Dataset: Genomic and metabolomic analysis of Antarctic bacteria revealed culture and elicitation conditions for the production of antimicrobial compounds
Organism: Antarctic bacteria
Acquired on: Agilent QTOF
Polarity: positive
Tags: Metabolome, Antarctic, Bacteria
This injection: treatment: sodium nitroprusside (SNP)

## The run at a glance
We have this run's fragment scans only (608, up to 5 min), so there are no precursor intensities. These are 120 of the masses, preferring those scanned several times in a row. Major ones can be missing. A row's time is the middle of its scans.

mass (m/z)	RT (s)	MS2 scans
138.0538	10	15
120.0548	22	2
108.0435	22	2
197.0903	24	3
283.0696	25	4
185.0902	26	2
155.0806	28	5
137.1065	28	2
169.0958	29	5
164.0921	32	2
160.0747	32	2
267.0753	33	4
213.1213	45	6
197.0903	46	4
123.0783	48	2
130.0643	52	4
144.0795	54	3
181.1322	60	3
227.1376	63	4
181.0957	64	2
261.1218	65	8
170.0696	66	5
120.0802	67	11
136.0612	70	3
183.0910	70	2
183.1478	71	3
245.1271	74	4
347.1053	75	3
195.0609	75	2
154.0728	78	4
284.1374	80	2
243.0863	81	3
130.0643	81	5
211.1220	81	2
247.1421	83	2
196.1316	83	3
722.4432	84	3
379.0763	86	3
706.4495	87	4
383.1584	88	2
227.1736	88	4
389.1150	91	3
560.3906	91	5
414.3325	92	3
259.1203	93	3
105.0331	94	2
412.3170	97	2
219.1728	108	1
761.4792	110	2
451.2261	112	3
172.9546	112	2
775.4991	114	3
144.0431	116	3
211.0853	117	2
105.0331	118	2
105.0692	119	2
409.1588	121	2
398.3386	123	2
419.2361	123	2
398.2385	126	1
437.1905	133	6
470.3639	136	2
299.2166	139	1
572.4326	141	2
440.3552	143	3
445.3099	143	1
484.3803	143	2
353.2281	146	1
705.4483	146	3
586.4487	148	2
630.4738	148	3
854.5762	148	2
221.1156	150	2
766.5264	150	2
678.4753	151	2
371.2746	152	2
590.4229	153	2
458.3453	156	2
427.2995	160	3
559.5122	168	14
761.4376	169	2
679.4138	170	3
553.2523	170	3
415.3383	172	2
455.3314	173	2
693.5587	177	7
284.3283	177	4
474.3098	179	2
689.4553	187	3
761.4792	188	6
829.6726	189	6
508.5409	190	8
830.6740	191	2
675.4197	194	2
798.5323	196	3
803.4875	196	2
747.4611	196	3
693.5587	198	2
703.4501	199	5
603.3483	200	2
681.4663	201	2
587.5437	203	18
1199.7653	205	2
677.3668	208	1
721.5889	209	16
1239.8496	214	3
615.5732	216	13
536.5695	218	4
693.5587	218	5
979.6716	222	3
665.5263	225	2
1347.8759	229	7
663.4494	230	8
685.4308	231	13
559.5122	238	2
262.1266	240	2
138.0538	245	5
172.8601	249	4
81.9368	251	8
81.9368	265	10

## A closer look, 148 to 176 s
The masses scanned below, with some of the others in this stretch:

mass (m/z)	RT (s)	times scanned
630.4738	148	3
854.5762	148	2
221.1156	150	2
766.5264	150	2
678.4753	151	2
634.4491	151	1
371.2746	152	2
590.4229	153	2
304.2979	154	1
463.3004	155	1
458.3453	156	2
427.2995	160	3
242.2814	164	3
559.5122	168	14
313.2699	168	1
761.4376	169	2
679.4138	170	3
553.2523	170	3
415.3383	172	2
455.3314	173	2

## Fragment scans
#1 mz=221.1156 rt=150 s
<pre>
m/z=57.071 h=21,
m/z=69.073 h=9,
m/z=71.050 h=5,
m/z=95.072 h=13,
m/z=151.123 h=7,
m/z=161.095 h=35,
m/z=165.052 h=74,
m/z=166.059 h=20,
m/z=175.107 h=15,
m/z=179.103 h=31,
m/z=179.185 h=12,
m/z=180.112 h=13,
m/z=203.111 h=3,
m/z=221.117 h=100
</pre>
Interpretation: Ion formula C13H17O3+; adduct and structure open. This scan alone may not settle the call.

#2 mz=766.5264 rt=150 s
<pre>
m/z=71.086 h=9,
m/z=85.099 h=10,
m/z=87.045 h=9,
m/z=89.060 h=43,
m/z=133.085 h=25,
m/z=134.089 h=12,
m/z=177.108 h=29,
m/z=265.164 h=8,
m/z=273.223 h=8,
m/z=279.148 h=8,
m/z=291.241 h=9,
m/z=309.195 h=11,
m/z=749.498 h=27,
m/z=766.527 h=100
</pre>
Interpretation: Ion formula probably C39H76NO13+.
Peak assignments:
- 71.086 C5H11+
- 87.045 C4H7O2+
- 89.060 C4H9O2+
- 133.085 C6H13O3+
- 265.164 C12H25O6+
- 273.223 C19H29O+
- 749.498 C39H73O13+ (NH3 lost)
- 766.527 C39H76NO13+ (precursor)

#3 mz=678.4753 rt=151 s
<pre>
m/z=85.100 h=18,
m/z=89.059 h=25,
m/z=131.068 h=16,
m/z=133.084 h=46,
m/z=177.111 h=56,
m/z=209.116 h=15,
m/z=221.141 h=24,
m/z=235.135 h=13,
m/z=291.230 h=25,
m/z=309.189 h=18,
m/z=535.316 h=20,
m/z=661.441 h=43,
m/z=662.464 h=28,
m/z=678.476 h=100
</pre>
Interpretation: Ion formula probably C35H68NO11+. Class: Phenol ethers.
Peak assignments:
- 85.100 C6H13+
- 89.059 C4H9O2+
- 133.084 C6H13O3+
- 177.111 C8H17O4+
- 209.116 C12H17O3+
- 291.230 C19H31O2+
- 309.189 C14H29O7+
- 678.476 C35H68NO11+ (precursor)

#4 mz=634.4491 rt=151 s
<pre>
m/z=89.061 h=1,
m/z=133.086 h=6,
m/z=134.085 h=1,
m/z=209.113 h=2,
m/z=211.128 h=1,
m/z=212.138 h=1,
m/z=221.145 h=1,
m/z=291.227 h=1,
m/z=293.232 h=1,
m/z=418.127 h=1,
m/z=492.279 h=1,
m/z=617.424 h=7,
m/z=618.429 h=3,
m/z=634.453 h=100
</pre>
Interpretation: C33H60O10, seen as [M+NH4]+; assigned to Nonoxynol-9, CCCCCCCCCc1ccc(OCCOCCOCCOCCOCCOCCOCCOCCOCCO)cc1.
Peak assignments:
- 133.086 C6H13O3+ (piece *CCOCCOCCO)
- 293.232 C15H33O5+
- 492.279 C23H42NO10+ (C10H22 lost)
- 617.424 C33H61O10+ (NH3 lost)
- 634.453 C33H64NO10+ (precursor)
Candidates for C33H60O10 [M+NH4]+, with the chance of each:
- Nonoxynol-9, CCCCCCCCCc1ccc(OCCOCCOCCOCCOCCOCCOCCOCCOCCO)cc1 (95%)
- other (5%)

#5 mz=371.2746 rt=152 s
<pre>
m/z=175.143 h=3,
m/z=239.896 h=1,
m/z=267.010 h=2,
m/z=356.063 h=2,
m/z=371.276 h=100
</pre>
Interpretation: Ion formula C19H40NaO5+; adduct and structure open. This ion alone may not settle the call.

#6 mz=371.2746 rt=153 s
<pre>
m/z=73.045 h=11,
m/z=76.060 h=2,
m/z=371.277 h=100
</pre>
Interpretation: Ion formula C19H40NaO5+; adduct and structure open. This ion alone may not settle the call.

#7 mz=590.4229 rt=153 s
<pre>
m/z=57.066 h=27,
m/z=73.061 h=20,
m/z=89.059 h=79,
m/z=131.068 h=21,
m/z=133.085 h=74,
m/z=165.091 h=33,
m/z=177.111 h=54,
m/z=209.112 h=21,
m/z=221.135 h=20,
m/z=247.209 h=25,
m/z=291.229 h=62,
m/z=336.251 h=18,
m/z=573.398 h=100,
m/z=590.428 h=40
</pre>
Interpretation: C31H60NO9+; most likely C31H56O9 as [M+NH4]+. No structure assigned.
Peak assignments:
- 165.091 C10H13O2+
- 291.229 C19H31O2+
- 573.398 C31H57O9+ (NH3 lost)
- 590.428 C31H60NO9+ (precursor)
Candidates for C31H56O9 [M+NH4]+, with the chance of each:
- CCCCCCC(C)(C)c1ccc(OCCOCCOCCOCCOCCOCCOCCOCCO)cc1 (19%)
- CCCCCCCCCc1ccc(OCCOCCOCCOCCOCCOCCOCCOCCO)cc1 (18%)
- other (63%)

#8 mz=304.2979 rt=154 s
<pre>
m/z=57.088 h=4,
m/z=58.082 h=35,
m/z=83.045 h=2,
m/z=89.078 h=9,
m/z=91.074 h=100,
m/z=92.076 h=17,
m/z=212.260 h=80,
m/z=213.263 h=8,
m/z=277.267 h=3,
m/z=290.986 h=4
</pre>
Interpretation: Ion formula C21H38N+; adduct and structure open. This scan alone may not settle the call. Much of the strong signal is not assigned to this ion.

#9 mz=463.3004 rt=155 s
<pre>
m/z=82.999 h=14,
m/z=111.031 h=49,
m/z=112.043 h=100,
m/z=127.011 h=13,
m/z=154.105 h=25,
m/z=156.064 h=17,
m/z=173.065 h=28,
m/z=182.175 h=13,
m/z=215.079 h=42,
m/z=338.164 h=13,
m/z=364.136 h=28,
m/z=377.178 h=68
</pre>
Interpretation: Ion formula probably C25H44NaO6+. This scan alone may not settle the call. Much of the strong signal is not assigned to this ion.

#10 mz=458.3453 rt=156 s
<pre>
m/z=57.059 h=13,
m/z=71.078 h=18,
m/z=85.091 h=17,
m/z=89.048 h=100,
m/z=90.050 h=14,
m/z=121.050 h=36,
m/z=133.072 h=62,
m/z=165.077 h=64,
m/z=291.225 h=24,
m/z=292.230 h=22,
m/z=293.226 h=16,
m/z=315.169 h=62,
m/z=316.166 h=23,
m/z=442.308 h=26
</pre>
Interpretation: Ion formula probably C25H48NO6+. This ion alone may not settle the call.
Peak assignments:
- 121.050 C4H9O4+
- 165.077 C6H13O5+

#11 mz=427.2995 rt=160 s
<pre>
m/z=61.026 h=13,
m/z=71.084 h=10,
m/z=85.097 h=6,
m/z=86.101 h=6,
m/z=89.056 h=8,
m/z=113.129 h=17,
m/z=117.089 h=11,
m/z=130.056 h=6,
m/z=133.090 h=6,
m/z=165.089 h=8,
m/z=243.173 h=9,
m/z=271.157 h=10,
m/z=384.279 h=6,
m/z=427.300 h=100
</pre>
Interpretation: Fragments with one fitting formula: 71.084 C5H11+. No confident formula. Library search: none.

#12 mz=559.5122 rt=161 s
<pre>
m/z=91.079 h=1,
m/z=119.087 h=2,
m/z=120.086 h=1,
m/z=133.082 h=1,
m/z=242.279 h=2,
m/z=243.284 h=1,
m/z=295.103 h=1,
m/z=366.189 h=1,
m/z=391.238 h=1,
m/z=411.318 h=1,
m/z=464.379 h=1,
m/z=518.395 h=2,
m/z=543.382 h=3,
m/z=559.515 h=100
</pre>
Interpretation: Ion formula C34H68N2NaO2+; adduct and structure open. This ion alone may not settle the call.

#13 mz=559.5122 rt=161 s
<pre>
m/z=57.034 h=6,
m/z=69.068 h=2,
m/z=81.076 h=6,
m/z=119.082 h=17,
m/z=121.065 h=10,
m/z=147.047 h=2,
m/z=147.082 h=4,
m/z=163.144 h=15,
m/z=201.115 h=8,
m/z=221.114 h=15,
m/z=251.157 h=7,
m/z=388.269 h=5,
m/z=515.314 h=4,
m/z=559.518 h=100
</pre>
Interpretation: Tentatively N-[2-(hexadecanoylamino)ethyl]hexadecanamide, CCCCCCCCCCCCCCCC(=O)NCCNC(=O)CCCCCCCCCCCCCCC or a related isomer (C34H68N2O2, [M+Na]+). This ion alone may not settle the call.
Peak assignments:
- 57.034 C3H5O+
- 121.065 C8H9O+
- 147.082 C10H11O+
- 559.518 C34H68N2NaO2+ (precursor)

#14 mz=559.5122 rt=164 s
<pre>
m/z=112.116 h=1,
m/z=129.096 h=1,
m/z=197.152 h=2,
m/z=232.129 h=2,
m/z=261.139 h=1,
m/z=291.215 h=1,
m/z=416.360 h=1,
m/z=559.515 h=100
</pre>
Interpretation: Tentatively N-[2-(hexadecanoylamino)ethyl]hexadecanamide, CCCCCCCCCCCCCCCC(=O)NCCNC(=O)CCCCCCCCCCCCCCC or a related isomer (C34H68N2O2, [M+Na]+). This ion alone may not settle the call.

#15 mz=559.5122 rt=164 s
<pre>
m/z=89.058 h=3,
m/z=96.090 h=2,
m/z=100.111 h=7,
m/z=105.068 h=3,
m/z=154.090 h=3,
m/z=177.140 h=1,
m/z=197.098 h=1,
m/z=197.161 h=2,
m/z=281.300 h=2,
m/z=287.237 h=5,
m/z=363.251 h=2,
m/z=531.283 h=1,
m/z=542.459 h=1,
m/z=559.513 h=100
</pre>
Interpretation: C34H68N2NaO2+; most likely C34H68N2O2 as [M+Na]+. No structure assigned. This ion alone may not settle the call.
Peak assignments:
- 100.111 C6H14N+
- 197.161 C9H22N2NaO+
- 287.237 C20H31O+
- 559.513 C34H68N2NaO2+ (precursor)

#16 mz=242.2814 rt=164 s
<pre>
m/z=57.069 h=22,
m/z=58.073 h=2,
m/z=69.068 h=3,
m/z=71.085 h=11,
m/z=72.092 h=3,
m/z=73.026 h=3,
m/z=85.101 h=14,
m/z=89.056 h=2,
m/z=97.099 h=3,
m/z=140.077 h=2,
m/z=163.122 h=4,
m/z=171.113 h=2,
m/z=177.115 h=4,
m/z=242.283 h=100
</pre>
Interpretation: Ion formula C16H36N+; adduct and structure open. This scan alone may not settle the call.
Peak assignments:
- 57.069 C4H9+ (C12H27N lost)
- 69.068 C5H9+
- 71.085 C5H11+ (C11H25N lost)
- 85.101 C6H13+ (C10H23N lost)
- 97.099 C7H13+
- 242.283 C16H36N+ (precursor)

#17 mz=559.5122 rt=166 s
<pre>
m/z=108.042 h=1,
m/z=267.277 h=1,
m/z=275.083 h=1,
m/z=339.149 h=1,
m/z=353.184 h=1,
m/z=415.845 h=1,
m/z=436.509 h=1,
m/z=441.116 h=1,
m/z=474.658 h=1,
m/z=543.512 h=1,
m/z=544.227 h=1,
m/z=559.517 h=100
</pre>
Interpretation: Ion formula C34H68N2NaO2+; adduct and structure open. This ion alone may not settle the call.

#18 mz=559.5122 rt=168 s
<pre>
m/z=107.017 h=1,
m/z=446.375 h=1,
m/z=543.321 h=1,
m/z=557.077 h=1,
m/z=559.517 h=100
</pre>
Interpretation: Ion formula C34H68N2NaO2+; adduct and structure open. This ion alone may not settle the call.

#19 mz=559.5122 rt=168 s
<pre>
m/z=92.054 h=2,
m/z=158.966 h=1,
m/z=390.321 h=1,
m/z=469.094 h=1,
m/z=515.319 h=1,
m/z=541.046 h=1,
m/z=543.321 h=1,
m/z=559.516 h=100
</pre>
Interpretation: Ion formula C34H68N2NaO2+; adduct and structure open. This ion alone may not settle the call.

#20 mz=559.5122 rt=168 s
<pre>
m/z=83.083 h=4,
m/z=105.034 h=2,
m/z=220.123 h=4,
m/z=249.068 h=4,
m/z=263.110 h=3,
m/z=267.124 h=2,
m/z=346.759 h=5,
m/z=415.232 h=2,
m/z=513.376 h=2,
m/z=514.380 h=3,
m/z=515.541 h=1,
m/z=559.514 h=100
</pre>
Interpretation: Ion formula probably C34H68N2NaO2+. This ion alone may not settle the call.

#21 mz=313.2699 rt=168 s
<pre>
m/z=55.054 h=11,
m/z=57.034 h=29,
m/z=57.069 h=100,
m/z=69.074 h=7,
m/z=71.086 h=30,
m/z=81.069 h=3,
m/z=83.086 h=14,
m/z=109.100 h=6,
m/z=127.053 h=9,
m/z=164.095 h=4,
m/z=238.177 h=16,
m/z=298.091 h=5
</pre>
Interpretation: Ion formula C19H37O3+; adduct and structure open.
Peak assignments:
- 55.054 C4H7+
- 57.034 C3H5O+
- 57.069 C4H9+
- 71.086 C5H11+
- 83.086 C6H11+
- 109.100 C8H13+

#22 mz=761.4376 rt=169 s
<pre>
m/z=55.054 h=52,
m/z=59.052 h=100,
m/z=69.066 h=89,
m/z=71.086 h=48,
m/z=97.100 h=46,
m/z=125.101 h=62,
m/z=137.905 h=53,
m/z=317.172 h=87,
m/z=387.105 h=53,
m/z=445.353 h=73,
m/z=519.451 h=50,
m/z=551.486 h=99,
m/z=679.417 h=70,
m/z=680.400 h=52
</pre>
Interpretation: Fragments with one fitting formula: 97.100 C7H13+, 71.086 C5H11+, 55.054 C4H7+. No confident formula. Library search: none.

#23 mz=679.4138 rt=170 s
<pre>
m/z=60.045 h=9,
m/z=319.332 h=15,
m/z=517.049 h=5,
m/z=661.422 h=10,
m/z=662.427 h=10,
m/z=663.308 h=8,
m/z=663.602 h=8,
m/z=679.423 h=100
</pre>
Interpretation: Ion formula probably C39H60NaO8+. This ion alone may not settle the call.

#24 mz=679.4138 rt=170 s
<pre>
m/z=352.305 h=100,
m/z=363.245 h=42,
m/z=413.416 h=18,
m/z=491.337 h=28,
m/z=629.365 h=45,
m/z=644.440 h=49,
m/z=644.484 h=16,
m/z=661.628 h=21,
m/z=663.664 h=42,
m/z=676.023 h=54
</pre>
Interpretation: Ion formula probably C39H60NaO8+. This ion alone may not settle the call.

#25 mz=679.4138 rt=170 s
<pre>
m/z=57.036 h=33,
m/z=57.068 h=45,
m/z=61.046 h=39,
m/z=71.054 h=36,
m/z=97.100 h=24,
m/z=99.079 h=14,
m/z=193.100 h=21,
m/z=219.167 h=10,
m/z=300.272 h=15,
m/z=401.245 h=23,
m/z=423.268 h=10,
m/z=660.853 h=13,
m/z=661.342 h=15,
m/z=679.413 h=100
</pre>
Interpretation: Ion formula probably C39H60NaO8+. This ion alone may not settle the call. Much of the strong signal is not assigned to this ion.

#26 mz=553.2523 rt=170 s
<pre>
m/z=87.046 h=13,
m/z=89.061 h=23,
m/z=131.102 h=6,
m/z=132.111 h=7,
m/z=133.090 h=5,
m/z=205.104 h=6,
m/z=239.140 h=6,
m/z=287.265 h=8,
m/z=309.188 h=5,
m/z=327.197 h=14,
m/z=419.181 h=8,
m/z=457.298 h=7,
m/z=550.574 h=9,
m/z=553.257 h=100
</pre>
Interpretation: Fragments with one fitting formula: 132.111 C5H14N3O+, 89.061 C4H9O2+. No confident formula. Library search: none.

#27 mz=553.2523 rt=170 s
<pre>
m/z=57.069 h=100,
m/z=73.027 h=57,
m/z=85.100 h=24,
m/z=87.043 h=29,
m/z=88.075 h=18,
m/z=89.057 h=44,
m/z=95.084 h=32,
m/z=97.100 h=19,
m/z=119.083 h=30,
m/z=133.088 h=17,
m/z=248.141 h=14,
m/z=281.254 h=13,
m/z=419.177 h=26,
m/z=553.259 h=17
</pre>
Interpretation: Fragments with one fitting formula: 97.100 C7H13+, 88.075 C4H10NO+, 87.043 C4H7O2+, 85.100 C6H13+, 73.027 C3H5O2+, 57.069 C4H9+. No confident formula. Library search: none.

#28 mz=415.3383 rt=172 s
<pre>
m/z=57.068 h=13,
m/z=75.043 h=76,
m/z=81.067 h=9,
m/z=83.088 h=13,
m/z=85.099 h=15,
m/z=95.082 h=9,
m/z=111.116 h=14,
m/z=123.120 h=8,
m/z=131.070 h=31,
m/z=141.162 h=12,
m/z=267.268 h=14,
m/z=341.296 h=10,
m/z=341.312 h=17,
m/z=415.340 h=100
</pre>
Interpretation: C24H47O5+; most likely C24H46O5 as [M+H]+. No structure assigned. Class: Glycerolipids. This scan alone may not settle the call.
Peak assignments:
- 75.043 C3H7O2+
- 111.116 C8H15+
- 131.070 C6H11O3+
- 141.162 C10H21+
- 267.268 C18H35O+ (C6H12O4 lost)
- 415.340 C24H47O5+ (precursor)

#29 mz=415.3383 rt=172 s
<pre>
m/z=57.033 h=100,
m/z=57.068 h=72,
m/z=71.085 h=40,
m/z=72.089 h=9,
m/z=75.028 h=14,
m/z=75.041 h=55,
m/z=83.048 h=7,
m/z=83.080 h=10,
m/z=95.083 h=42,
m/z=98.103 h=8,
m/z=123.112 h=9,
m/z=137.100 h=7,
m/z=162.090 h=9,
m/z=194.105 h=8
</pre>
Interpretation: Ion formula probably C24H47O5+.
Peak assignments:
- 57.033 C3H5O+
- 57.068 C4H9+
- 71.085 C5H11+
- 83.048 C5H7O+

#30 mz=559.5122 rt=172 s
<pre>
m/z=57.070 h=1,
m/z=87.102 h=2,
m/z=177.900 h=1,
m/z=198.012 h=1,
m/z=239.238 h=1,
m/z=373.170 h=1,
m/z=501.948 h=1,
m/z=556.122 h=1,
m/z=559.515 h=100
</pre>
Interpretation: Ion formula C34H68N2NaO2+; adduct and structure open. This ion alone may not settle the call.

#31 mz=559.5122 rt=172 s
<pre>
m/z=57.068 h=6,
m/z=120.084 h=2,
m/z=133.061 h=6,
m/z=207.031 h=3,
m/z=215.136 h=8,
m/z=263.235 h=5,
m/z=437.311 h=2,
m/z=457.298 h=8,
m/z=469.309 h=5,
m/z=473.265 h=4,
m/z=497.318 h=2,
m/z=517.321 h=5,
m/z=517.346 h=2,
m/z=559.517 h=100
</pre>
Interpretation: Ion formula C34H68N2NaO2+; adduct and structure open. This ion alone may not settle the call.

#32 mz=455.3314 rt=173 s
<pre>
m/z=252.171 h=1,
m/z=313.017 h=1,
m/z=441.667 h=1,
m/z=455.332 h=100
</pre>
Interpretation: Ion formula probably C24H48NaO6+. This scan alone may not settle the call.

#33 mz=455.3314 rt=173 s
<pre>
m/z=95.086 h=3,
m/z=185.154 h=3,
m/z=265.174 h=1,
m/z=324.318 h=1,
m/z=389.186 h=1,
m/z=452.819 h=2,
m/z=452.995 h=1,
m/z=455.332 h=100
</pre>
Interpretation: Ion formula probably C24H48NaO6+. This scan alone may not settle the call.
Peak assignments:
- 95.086 C7H11+
- 185.154 C11H21O2+
- 265.174 C14H26NaO3+ (C10H22O3 lost)
- 455.332 C24H48NaO6+ (precursor)

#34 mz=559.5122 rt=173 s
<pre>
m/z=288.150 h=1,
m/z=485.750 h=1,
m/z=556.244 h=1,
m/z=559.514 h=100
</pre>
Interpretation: Ion formula C34H68N2NaO2+; adduct and structure open. This ion alone may not settle the call.

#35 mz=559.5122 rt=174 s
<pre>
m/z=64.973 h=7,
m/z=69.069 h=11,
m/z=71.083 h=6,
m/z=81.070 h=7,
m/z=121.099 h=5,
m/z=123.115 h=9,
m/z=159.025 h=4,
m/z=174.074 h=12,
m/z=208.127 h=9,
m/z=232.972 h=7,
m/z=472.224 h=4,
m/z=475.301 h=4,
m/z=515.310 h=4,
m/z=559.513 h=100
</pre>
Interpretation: Ion formula probably C34H68N2NaO2+. This ion alone may not settle the call.

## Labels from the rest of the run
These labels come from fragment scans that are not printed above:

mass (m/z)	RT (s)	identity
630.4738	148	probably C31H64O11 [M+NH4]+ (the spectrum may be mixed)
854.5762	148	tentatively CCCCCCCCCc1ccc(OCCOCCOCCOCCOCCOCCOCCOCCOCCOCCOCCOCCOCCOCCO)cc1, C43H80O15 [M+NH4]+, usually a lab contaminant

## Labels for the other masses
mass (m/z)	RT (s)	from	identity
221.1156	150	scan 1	probably C13H17O3+
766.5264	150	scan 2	tentatively C39H76NO13+
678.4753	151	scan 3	tentatively C35H68NO11+
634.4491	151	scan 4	Nonoxynol-9, C33H60O10 [M+NH4]+, usually a lab contaminant
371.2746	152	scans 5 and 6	probably C19H40NaO5+
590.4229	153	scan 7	probably C31H56O9 [M+NH4]+
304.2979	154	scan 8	probably C21H38N+ (the spectrum may be mixed)
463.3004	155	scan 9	tentatively C25H44NaO6+ (the spectrum may be mixed)
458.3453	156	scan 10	tentatively C25H48NO6+
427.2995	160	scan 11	unassigned
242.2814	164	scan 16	probably C16H36N+
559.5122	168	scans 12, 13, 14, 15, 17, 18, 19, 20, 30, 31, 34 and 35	tentatively N-[2-(hexadecanoylamino)ethyl]hexadecanamide or an isomer, C34H68N2O2 [M+Na]+, usually a lab contaminant
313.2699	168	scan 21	C19H37O3+
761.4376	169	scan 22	unassigned
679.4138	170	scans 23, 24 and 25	tentatively C39H60NaO8+
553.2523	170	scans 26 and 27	unassigned
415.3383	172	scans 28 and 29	probably C24H46O5 [M+H]+
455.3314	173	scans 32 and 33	tentatively C24H48NaO6+